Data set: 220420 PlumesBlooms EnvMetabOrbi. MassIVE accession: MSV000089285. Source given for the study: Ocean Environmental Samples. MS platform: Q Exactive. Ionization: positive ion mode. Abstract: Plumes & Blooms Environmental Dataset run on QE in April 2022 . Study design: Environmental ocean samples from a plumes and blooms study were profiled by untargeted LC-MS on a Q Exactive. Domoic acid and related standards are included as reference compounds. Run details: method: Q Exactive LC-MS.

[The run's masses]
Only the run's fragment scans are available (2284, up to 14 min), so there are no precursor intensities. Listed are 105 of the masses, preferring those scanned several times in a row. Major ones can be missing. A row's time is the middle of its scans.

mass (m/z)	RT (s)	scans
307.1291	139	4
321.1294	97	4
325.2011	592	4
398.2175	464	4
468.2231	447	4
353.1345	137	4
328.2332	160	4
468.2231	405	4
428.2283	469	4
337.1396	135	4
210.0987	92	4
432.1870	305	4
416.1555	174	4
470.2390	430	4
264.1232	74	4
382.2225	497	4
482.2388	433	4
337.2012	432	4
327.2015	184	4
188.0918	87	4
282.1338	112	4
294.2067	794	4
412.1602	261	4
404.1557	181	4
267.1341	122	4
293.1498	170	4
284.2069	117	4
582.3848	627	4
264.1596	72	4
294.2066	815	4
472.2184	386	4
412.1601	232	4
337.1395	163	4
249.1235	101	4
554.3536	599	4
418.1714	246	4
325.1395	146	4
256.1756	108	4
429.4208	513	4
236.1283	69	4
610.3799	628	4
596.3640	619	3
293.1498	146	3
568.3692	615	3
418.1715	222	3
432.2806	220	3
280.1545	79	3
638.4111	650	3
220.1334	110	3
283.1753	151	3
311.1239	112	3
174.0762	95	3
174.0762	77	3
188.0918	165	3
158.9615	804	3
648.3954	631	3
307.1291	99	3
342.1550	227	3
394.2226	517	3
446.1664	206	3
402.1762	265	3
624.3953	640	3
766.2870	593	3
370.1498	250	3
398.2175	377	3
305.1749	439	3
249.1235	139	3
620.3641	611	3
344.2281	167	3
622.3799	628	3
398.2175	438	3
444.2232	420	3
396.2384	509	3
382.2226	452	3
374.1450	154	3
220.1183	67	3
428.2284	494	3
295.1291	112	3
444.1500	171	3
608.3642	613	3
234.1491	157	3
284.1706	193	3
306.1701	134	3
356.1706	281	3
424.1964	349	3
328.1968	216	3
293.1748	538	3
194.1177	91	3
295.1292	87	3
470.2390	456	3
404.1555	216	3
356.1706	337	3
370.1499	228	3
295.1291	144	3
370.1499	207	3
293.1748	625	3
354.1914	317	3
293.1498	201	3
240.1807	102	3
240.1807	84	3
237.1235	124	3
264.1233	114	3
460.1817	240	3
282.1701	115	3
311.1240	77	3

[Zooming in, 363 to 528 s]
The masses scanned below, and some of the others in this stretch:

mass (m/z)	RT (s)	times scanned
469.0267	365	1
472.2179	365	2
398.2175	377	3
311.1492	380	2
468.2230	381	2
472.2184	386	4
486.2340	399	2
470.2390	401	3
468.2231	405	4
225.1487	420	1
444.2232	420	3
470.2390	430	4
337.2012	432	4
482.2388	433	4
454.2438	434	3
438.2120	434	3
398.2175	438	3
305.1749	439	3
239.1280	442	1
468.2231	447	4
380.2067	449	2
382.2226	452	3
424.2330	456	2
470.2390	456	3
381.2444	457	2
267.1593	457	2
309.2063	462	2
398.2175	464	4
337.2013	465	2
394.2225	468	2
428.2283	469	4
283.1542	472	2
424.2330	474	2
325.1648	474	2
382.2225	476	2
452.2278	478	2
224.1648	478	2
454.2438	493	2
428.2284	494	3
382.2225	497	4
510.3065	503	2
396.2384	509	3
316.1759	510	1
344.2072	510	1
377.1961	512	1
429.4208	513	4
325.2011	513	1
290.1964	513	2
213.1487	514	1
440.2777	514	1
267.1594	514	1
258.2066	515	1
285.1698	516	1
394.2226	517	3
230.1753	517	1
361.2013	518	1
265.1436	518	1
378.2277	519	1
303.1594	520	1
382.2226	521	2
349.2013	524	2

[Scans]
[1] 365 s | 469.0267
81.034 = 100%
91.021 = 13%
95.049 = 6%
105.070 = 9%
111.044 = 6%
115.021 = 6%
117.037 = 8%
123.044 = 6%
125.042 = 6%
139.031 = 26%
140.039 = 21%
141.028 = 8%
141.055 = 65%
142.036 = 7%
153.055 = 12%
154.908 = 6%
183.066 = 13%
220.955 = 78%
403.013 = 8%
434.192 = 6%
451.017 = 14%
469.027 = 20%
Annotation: Mass differences fit H2O to 451.017. Low-mass fragments fit 153.055 C8H9O3+, 141.055 C7H9O3+, 123.044 C7H7O2+, 111.044 C6H7O2+, 105.070 C8H9+, 95.049 C6H7O+, 81.034 C5H5O+.

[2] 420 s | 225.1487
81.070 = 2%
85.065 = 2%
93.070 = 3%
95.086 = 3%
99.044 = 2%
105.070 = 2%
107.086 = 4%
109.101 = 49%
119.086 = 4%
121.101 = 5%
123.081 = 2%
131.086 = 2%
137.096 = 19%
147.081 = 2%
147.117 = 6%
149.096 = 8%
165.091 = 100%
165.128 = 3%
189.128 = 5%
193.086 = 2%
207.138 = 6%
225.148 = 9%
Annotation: Likely formula C13H20O3 ([M+H]+, ion C13H21O3+). Confidence 0.86.
Peak assignments: 107.086 = C8H11+; 109.101 = C8H13+; 121.101 = C9H13+; 137.096 = C9H13O+ loss of C4H8O2; 147.117 = C11H15+ loss of C2H6O3; 149.096 = C10H13O+ loss of C3H8O2; 165.091 = C10H13O2+ loss of C3H8O; 189.128 = C13H17O+ loss of 2 H2O; 207.138 = C13H19O2+ loss of H2O; 225.148 = C13H21O3+ precursor

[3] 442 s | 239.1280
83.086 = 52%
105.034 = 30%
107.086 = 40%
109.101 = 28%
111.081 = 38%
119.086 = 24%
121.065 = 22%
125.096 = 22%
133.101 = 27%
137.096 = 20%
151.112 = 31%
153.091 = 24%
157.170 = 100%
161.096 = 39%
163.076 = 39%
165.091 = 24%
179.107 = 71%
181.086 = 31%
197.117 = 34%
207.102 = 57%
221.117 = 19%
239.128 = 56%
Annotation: Likely formula C13H18O4 ([M+H]+, ion C13H19O4+). Confidence 0.83.
Peak assignments: 83.086 = C6H11+; 105.034 = C7H5O+; 107.086 = C8H11+; 109.101 = C8H13+; 111.081 = C7H11O+; 119.086 = C9H11+; 121.065 = C8H9O+; 125.096 = C8H13O+; 133.101 = C10H13+; 137.096 = C9H13O+; 151.112 = C10H15O+ loss of C3H4O3; 153.091 = C9H13O2+ loss of C4H6O2; 161.096 = C11H13O+ loss of C2H6O3; 163.076 = C10H11O2+ loss of C3H8O2; 165.091 = C10H13O2+ loss of C3H6O2; 179.107 = C11H15O2+ loss of C2H4O2; 181.086 = C10H13O3+ loss of C3H6O; 197.117 = C11H17O3+ loss of C2H2O; 207.102 = C12H15O3+ loss of CH4O; 221.117 = C13H17O3+ loss of H2O; 239.128 = C13H19O4+ precursor

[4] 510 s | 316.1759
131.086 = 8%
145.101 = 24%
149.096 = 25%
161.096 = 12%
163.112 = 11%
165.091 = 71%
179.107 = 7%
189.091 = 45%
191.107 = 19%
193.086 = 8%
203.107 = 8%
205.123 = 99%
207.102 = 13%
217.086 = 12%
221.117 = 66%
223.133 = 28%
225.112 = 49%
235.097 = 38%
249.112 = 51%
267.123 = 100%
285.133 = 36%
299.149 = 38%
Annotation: Likely formula C15H22O6 ([M+NH4]+, ion C15H26NO6+). Confidence 0.99.
Peak assignments: 131.086 = C10H11+; 145.101 = C11H13+; 149.096 = C10H13O+; 161.096 = C11H13O+; 163.112 = C11H15O+; 165.091 = C10H13O2+; 179.107 = C11H15O2+; 189.091 = C12H13O2+; 191.107 = C12H15O2+; 203.107 = C13H15O2+; 205.123 = C13H17O2+; 207.102 = C12H15O3+; 217.086 = C13H13O3+; 221.117 = C13H17O3+; 223.133 = C13H19O3+ loss of C2H7NO3; 225.112 = C12H17O4+ loss of C3H9NO2; 235.097 = C13H15O4+; 249.112 = C14H17O4+; 267.123 = C14H19O5+; 285.133 = C14H21O6+ loss of CH5N; 299.149 = C15H23O6+ loss of NH3

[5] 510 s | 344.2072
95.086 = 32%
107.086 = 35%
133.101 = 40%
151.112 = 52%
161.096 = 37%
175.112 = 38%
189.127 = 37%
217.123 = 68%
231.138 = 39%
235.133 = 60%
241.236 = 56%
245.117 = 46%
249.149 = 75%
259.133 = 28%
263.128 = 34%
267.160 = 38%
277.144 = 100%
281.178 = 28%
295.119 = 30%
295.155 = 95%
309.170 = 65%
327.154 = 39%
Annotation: Composition C17H30NO6+; not identified further. Confidence 1.00.
Peak assignments: 95.086 = C7H11+; 107.086 = C8H11+; 133.101 = C10H13+; 151.112 = C10H15O+; 161.096 = C11H13O+; 175.112 = C12H15O+; 189.127 = C13H17O+; 217.123 = C14H17O2+; 231.138 = C15H19O2+; 235.133 = C14H19O3+; 245.117 = C15H17O3+; 249.149 = C15H21O3+; 259.133 = C16H19O3+; 263.128 = C15H19O4+; 277.144 = C16H21O4+; 295.155 = C16H23O5+; 309.170 = C17H25O5+ loss of H2O + NH3

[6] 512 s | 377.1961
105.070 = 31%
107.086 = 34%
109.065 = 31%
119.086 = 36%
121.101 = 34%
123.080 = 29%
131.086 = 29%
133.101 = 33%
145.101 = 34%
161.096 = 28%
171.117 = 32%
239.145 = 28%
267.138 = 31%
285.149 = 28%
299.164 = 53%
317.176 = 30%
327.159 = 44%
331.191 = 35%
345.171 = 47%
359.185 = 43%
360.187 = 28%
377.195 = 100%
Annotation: Composition C21H29O6+; not identified further. Confidence 1.00. Likely class: Prenol lipids.
Peak assignments: 105.070 = C8H9+; 107.086 = C8H11+; 109.065 = C7H9O+; 119.086 = C9H11+; 121.101 = C9H13+; 123.080 = C8H11O+; 131.086 = C10H11+; 133.101 = C10H13+; 145.101 = C11H13+; 161.096 = C11H13O+; 171.117 = C13H15+; 267.138 = C18H19O2+; 285.149 = C18H21O3+ loss of C3H8O3; 299.164 = C19H23O3+ loss of C2H6O3; 317.176 = C19H25O4+ loss of C2H4O2; 327.159 = C20H23O4+; 331.191 = C20H27O4+ loss of CH2O2; 345.171 = C20H25O5+ loss of CH4O; 359.185 = C21H27O5+ loss of H2O; 377.195 = C21H29O6+ precursor

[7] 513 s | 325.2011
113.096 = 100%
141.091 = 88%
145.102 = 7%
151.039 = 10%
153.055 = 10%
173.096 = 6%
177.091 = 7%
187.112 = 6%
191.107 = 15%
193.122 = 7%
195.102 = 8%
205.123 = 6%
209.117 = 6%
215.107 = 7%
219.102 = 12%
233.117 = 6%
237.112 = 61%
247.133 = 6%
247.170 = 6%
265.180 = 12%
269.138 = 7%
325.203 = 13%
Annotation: Composition C18H29O5+; not identified further. Confidence 0.91.
Peak assignments: 113.096 = C7H13O+; 141.091 = C8H13O2+; 145.102 = C11H13+; 151.039 = C8H7O3+; 153.055 = C8H9O3+; 173.096 = C12H13O+; 177.091 = C11H13O2+; 191.107 = C12H15O2+; 193.122 = C12H17O2+; 195.102 = C11H15O3+; 205.123 = C13H17O2+; 209.117 = C12H17O3+; 237.112 = C13H17O4+ loss of C5H12O; 247.133 = C15H19O3+; 247.170 = C16H23O2+ loss of C2H6O3; 265.180 = C16H25O3+ loss of C2H4O2; 269.138 = C14H21O5+ loss of C4H8; 325.203 = C18H29O5+ precursor

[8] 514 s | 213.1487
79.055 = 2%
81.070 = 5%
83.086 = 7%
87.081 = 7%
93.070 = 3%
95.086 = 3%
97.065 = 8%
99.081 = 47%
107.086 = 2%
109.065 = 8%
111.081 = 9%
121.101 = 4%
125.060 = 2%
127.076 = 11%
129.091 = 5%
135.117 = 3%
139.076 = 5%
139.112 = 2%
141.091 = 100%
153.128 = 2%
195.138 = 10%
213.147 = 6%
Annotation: Composition C12H21O3+; not identified further. Confidence 1.00.
Peak assignments: 81.070 = C6H9+; 83.086 = C6H11+; 87.081 = C5H11O+; 97.065 = C6H9O+; 99.081 = C6H11O+; 109.065 = C7H9O+; 111.081 = C7H11O+; 127.076 = C7H11O2+ loss of C5H10O; 129.091 = C7H13O2+ loss of C5H8O; 139.076 = C8H11O2+ loss of C4H10O; 141.091 = C8H13O2+ loss of C4H8O; 195.138 = C12H19O2+ loss of H2O; 213.147 = C12H21O3+ precursor

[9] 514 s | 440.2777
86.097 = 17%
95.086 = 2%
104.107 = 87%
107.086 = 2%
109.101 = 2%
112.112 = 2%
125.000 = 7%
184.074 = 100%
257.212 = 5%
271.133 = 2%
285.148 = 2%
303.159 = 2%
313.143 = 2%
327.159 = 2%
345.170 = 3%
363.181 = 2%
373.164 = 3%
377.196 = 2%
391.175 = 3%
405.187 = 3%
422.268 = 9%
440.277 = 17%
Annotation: lysophosphatidylcholine; LPC 12:0; C20H42NO7P; [M+H]+.
Peak assignments: 86.097 = C5H12N+; 104.107 = C5H14NO+; 125.000 = C2H6O4P+; 184.074 = C5H15NO4P+; 257.212 = C15H29O3+; 422.268 = C20H41NO6P+ loss of H2O; 440.277 = C20H43NO7P+ precursor

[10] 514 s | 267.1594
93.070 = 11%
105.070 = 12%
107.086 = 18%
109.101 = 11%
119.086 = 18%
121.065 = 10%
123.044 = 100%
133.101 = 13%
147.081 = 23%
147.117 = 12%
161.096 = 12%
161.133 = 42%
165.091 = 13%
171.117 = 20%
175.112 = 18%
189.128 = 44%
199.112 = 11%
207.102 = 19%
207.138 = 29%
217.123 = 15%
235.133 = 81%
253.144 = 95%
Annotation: Composition C15H23O4+; not identified further. Confidence 1.00.
Peak assignments: 93.070 = C7H9+; 105.070 = C8H9+; 107.086 = C8H11+; 109.101 = C8H13+; 119.086 = C9H11+; 121.065 = C8H9O+; 123.044 = C7H7O2+; 133.101 = C10H13+; 147.081 = C10H11O+; 147.117 = C11H15+; 161.096 = C11H13O+; 161.133 = C12H17+; 165.091 = C10H13O2+; 171.117 = C13H15+; 175.112 = C12H15O+ loss of C3H8O3; 189.128 = C13H17O+ loss of C2H6O3; 199.112 = C14H15O+; 207.102 = C12H15O3+ loss of C3H8O; 207.138 = C13H19O2+ loss of C2H4O2; 217.123 = C14H17O2+; 235.133 = C14H19O3+ loss of CH4O; 253.144 = C14H21O4+ loss of CH2

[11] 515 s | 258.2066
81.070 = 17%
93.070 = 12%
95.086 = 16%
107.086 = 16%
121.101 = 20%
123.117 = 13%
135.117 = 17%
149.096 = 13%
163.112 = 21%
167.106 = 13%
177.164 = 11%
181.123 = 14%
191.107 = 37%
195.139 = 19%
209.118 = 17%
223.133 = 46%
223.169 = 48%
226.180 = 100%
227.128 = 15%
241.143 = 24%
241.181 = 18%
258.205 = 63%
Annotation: Mass differences fit NH3 to 241.181, CH4O to 226.180, H2O + NH3 to 223.169. Low-mass fragments fit 123.117 C9H15+, 95.086 C7H11+, 81.070 C6H9+.

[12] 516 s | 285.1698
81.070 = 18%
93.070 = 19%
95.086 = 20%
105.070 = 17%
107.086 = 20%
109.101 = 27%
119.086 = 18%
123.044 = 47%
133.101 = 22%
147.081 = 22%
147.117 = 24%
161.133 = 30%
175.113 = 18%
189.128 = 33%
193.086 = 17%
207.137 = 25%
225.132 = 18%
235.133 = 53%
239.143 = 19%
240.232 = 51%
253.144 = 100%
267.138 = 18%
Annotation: Likely formula C15H24O5 ([M+H]+, ion C15H25O5+). Confidence 0.90.
Peak assignments: 81.070 = C6H9+; 93.070 = C7H9+; 95.086 = C7H11+; 105.070 = C8H9+; 107.086 = C8H11+; 109.101 = C8H13+; 119.086 = C9H11+; 123.044 = C7H7O2+; 133.101 = C10H13+; 147.081 = C10H11O+; 147.117 = C11H15+; 161.133 = C12H17+; 175.113 = C12H15O+; 189.128 = C13H17O+; 235.133 = C14H19O3+; 253.144 = C14H21O4+ loss of CH4O

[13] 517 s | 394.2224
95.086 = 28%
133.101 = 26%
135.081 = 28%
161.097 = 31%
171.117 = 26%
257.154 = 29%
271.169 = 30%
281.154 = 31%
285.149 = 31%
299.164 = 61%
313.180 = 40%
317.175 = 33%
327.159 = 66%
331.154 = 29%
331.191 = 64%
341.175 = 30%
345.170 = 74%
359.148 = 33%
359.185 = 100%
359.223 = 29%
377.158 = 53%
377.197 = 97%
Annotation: Likely formula C21H28O6 ([M+NH4]+, ion C21H32NO6+). Confidence 0.96.
Peak assignments: 95.086 = C7H11+; 133.101 = C10H13+; 135.081 = C9H11O+; 161.097 = C11H13O+; 171.117 = C13H15+; 257.154 = C17H21O2+; 281.154 = C19H21O2+; 285.149 = C18H21O3+; 299.164 = C19H23O3+; 313.180 = C20H25O3+; 317.175 = C19H25O4+ loss of C2H7NO2; 327.159 = C20H23O4+; 331.154 = C19H23O5+; 331.191 = C20H27O4+ loss of CH5NO2; 341.175 = C21H25O4+ loss of 2 H2O + NH3; 345.170 = C20H25O5+; 359.185 = C21H27O5+ loss of H2O + NH3; 377.197 = C21H29O6+ loss of NH3

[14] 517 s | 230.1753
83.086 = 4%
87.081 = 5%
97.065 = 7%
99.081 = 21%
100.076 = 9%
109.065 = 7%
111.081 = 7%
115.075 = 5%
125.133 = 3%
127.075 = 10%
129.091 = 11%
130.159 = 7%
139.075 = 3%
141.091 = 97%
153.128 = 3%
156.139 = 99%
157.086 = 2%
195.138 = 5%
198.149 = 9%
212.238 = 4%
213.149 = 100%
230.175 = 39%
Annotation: Composition C12H24NO3+; not identified further. Confidence 1.00.
Peak assignments: 87.081 = C5H11O+; 97.065 = C6H9O+; 99.081 = C6H11O+; 109.065 = C7H9O+; 111.081 = C7H11O+; 115.075 = C6H11O2+; 127.075 = C7H11O2+; 129.091 = C7H13O2+; 141.091 = C8H13O2+ loss of C4H11NO; 156.139 = C9H18NO+ loss of C3H6O2; 195.138 = C12H19O2+ loss of H2O + NH3; 198.149 = C11H20NO2+ loss of CH4O; 213.149 = C12H21O3+ loss of NH3; 230.175 = C12H24NO3+ precursor

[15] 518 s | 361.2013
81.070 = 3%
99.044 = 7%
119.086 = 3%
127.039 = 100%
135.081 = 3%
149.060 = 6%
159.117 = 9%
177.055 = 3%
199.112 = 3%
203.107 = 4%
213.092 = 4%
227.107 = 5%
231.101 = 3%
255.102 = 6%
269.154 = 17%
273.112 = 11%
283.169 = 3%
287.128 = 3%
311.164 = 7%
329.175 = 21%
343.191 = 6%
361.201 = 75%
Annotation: Composition C21H29O5+; not identified further. Confidence 0.98.
Peak assignments: 99.044 = C5H7O2+; 127.039 = C6H7O3+; 149.060 = C9H9O2+; 159.117 = C12H15+; 203.107 = C13H15O2+; 213.092 = C14H13O2+; 227.107 = C15H15O2+; 269.154 = C18H21O2+ loss of C3H8O3; 273.112 = C16H17O4+ loss of C5H12O; 311.164 = C20H23O3+; 329.175 = C20H25O4+ loss of CH4O; 343.191 = C21H27O4+ loss of H2O; 361.201 = C21H29O5+ precursor

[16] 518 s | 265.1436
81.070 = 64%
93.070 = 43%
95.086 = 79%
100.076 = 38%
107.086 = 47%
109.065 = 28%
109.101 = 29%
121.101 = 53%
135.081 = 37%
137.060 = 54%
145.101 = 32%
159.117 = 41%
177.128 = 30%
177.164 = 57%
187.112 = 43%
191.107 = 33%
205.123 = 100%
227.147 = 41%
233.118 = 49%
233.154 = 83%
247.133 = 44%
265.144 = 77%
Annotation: Composition C15H21O4+; not identified further. Confidence 1.00.
Peak assignments: 81.070 = C6H9+; 93.070 = C7H9+; 95.086 = C7H11+; 107.086 = C8H11+; 109.065 = C7H9O+; 109.101 = C8H13+; 121.101 = C9H13+; 135.081 = C9H11O+; 137.060 = C8H9O2+; 145.101 = C11H13+; 159.117 = C12H15+; 177.128 = C12H17O+ loss of C3H4O3; 177.164 = C13H21+ loss of C2O4; 187.112 = C13H15O+ loss of C2H6O3; 191.107 = C12H15O2+ loss of C3H6O2; 205.123 = C13H17O2+ loss of C2H4O2; 233.118 = C14H17O3+ loss of CH4O; 247.133 = C15H19O3+ loss of H2O; 265.144 = C15H21O4+ precursor

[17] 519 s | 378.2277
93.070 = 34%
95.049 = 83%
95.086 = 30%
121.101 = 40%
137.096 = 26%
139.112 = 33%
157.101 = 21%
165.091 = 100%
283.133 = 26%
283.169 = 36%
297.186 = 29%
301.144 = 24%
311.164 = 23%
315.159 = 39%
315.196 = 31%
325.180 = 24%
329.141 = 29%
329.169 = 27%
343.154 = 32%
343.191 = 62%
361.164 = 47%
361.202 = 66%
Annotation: Likely formula C21H28O5 ([M+NH4]+, ion C21H32NO5+). Confidence 0.93.
Peak assignments: 93.070 = C7H9+; 95.049 = C6H7O+; 95.086 = C7H11+; 121.101 = C9H13+; 137.096 = C9H13O+; 139.112 = C9H15O+; 157.101 = C12H13+; 165.091 = C10H13O2+; 283.133 = C18H19O3+; 283.169 = C19H23O2+; 297.186 = C20H25O2+; 301.144 = C18H21O4+; 311.164 = C20H23O3+; 315.159 = C19H23O4+; 315.196 = C20H27O3+ loss of CH5NO2; 325.180 = C21H25O3+ loss of 2 H2O + NH3; 343.191 = C21H27O4+ loss of H2O + NH3; 361.202 = C21H29O5+ loss of NH3

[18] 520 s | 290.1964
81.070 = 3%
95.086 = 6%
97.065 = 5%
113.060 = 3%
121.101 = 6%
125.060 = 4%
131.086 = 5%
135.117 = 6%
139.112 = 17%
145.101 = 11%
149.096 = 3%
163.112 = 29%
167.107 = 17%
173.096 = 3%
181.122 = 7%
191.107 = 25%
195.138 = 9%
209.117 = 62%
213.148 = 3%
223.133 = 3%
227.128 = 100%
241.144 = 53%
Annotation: Composition C14H28NO5+; not identified further. Confidence 1.00.
Peak assignments: 95.086 = C7H11+; 97.065 = C6H9O+; 121.101 = C9H13+; 125.060 = C7H9O2+; 131.086 = C10H11+; 135.117 = C10H15+; 139.112 = C9H15O+; 145.101 = C11H13+; 163.112 = C11H15O+; 181.122 = C11H17O2+; 191.107 = C12H15O2+; 195.138 = C12H19O2+; 209.117 = C12H17O3+; 227.128 = C12H19O4+; 241.144 = C13H21O4+

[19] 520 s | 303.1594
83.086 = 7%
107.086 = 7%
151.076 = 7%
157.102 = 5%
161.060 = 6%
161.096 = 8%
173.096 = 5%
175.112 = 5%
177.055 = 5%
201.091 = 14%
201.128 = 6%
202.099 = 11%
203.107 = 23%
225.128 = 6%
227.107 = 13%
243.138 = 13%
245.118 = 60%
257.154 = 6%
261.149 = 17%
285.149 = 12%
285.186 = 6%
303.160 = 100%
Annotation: Composition C18H23O4+; not identified further. Confidence 1.00.
Peak assignments: 83.086 = C6H11+; 107.086 = C8H11+; 151.076 = C9H11O2+; 157.102 = C12H13+; 161.060 = C10H9O2+; 161.096 = C11H13O+; 173.096 = C12H13O+; 175.112 = C12H15O+; 177.055 = C10H9O3+; 201.091 = C13H13O2+; 201.128 = C14H17O+; 202.099 = C13H14O2+•; 203.107 = C13H15O2+; 225.128 = C16H17O+ loss of C2H6O3; 227.107 = C15H15O2+ loss of C3H8O2; 243.138 = C16H19O2+ loss of C2H4O2; 245.118 = C15H17O3+ loss of C3H6O; 257.154 = C17H21O2+ loss of CH2O2; 261.149 = C16H21O3+ loss of C2H2O; 285.149 = C18H21O3+ loss of H2O; 303.160 = C18H23O4+ precursor

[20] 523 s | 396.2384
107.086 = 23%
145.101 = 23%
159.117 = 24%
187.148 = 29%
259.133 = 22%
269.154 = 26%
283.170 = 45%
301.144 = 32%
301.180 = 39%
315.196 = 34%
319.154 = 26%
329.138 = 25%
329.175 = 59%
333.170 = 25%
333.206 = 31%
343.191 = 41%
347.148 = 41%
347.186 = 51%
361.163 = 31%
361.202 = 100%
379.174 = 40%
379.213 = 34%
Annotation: Likely formula C21H30O6 ([M+NH4]+, ion C21H34NO6+). Confidence 0.95.
Peak assignments: 107.086 = C8H11+; 145.101 = C11H13+; 159.117 = C12H15+; 187.148 = C14H19+; 269.154 = C18H21O2+; 283.170 = C19H23O2+; 301.144 = C18H21O4+; 301.180 = C19H25O3+; 315.196 = C20H27O3+; 319.154 = C18H23O5+; 329.175 = C20H25O4+; 333.170 = C19H25O5+; 333.206 = C20H29O4+ loss of CH5NO2; 343.191 = C21H27O4+ loss of 2 H2O + NH3; 347.186 = C20H27O5+; 361.202 = C21H29O5+ loss of H2O + NH3; 379.213 = C21H31O6+ loss of NH3

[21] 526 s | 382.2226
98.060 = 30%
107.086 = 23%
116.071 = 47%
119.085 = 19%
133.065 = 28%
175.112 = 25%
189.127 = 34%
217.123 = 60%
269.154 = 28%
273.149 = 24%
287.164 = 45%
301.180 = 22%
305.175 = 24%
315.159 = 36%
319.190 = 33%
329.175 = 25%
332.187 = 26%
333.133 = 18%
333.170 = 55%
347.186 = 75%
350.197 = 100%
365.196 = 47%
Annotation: Composition C20H32NO6+; not identified further. Confidence 0.99.
Peak assignments: 107.086 = C8H11+; 119.085 = C9H11+; 133.065 = C9H9O+; 175.112 = C12H15O+; 189.127 = C13H17O+; 217.123 = C14H17O2+; 269.154 = C18H21O2+; 273.149 = C17H21O3+; 287.164 = C18H23O3+; 301.180 = C19H25O3+; 305.175 = C18H25O4+ loss of C2H7NO2; 315.159 = C19H23O4+; 319.190 = C19H27O4+ loss of CH5NO2; 329.175 = C20H25O4+ loss of 2 H2O + NH3; 332.187 = C19H26NO4+; 333.170 = C19H25O5+; 347.186 = C20H27O5+ loss of H2O + NH3; 350.197 = C19H28NO5+ loss of CH4O; 365.196 = C20H29O6+ loss of NH3

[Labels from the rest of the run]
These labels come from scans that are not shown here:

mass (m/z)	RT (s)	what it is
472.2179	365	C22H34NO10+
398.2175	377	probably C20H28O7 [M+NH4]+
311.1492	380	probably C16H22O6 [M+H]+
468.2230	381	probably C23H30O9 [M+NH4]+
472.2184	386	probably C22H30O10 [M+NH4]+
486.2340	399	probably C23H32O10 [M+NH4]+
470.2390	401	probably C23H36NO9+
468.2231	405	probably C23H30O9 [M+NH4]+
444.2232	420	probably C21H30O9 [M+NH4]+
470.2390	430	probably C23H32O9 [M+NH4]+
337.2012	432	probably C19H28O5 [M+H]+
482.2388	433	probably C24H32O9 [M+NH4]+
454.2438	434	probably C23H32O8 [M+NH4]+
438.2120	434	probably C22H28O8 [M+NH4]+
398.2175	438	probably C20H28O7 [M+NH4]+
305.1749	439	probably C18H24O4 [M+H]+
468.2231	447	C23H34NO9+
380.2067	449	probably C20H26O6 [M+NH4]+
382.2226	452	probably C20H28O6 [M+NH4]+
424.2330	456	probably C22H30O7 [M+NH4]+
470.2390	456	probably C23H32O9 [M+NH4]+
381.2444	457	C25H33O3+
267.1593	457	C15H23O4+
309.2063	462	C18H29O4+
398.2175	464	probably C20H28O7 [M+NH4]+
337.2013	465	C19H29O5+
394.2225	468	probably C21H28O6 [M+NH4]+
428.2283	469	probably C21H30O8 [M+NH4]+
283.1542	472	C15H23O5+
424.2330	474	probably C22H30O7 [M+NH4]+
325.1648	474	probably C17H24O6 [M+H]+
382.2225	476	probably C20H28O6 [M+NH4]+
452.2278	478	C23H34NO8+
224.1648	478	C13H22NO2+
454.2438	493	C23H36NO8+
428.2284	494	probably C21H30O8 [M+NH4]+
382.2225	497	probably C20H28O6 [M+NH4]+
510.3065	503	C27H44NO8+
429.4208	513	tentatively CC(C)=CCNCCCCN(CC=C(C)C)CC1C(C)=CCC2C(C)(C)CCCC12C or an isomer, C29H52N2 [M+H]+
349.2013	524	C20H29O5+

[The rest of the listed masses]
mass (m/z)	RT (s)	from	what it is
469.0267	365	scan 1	unassigned
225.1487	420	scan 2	probably C13H20O3 [M+H]+
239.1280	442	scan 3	probably C13H18O4 [M+H]+
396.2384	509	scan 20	probably C21H30O6 [M+NH4]+
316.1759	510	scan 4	probably C15H22O6 [M+NH4]+
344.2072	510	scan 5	C17H30NO6+
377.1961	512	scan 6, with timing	probably [M+H]+ of the molecule that gives 394.2226 (C21H28O6)
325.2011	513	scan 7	C18H29O5+
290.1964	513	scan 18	C14H28NO5+
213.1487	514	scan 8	C12H21O3+
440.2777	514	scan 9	LPC 12:0, C20H42NO7P [M+H]+
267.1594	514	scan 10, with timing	probably [M+H-H2O]+ of the molecule that gives 285.1698 (C15H24O5)
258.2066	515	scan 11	unassigned
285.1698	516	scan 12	probably C15H24O5 [M+H]+
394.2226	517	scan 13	probably C21H28O6 [M+NH4]+
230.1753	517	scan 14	C12H24NO3+
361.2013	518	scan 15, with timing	probably [M+H]+ of the molecule that gives 378.2277 (C21H28O5)
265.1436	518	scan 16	C15H21O4+
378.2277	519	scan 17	probably C21H28O5 [M+NH4]+
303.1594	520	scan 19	C18H23O4+
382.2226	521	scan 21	C20H32NO6+

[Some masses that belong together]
- At 516 s, 2 masses probably come from one molecule, C15H24O5: 285.1698 [M+H]+ and 267.1594 [M+H-H2O]+.
- At 517 s, 2 masses probably come from one molecule, C21H28O6: 394.2226 [M+NH4]+ and 377.1961 [M+H]+.
- At 519 s, 2 masses probably come from one molecule, C21H28O5: 378.2277 [M+NH4]+ and 361.2013 [M+H]+.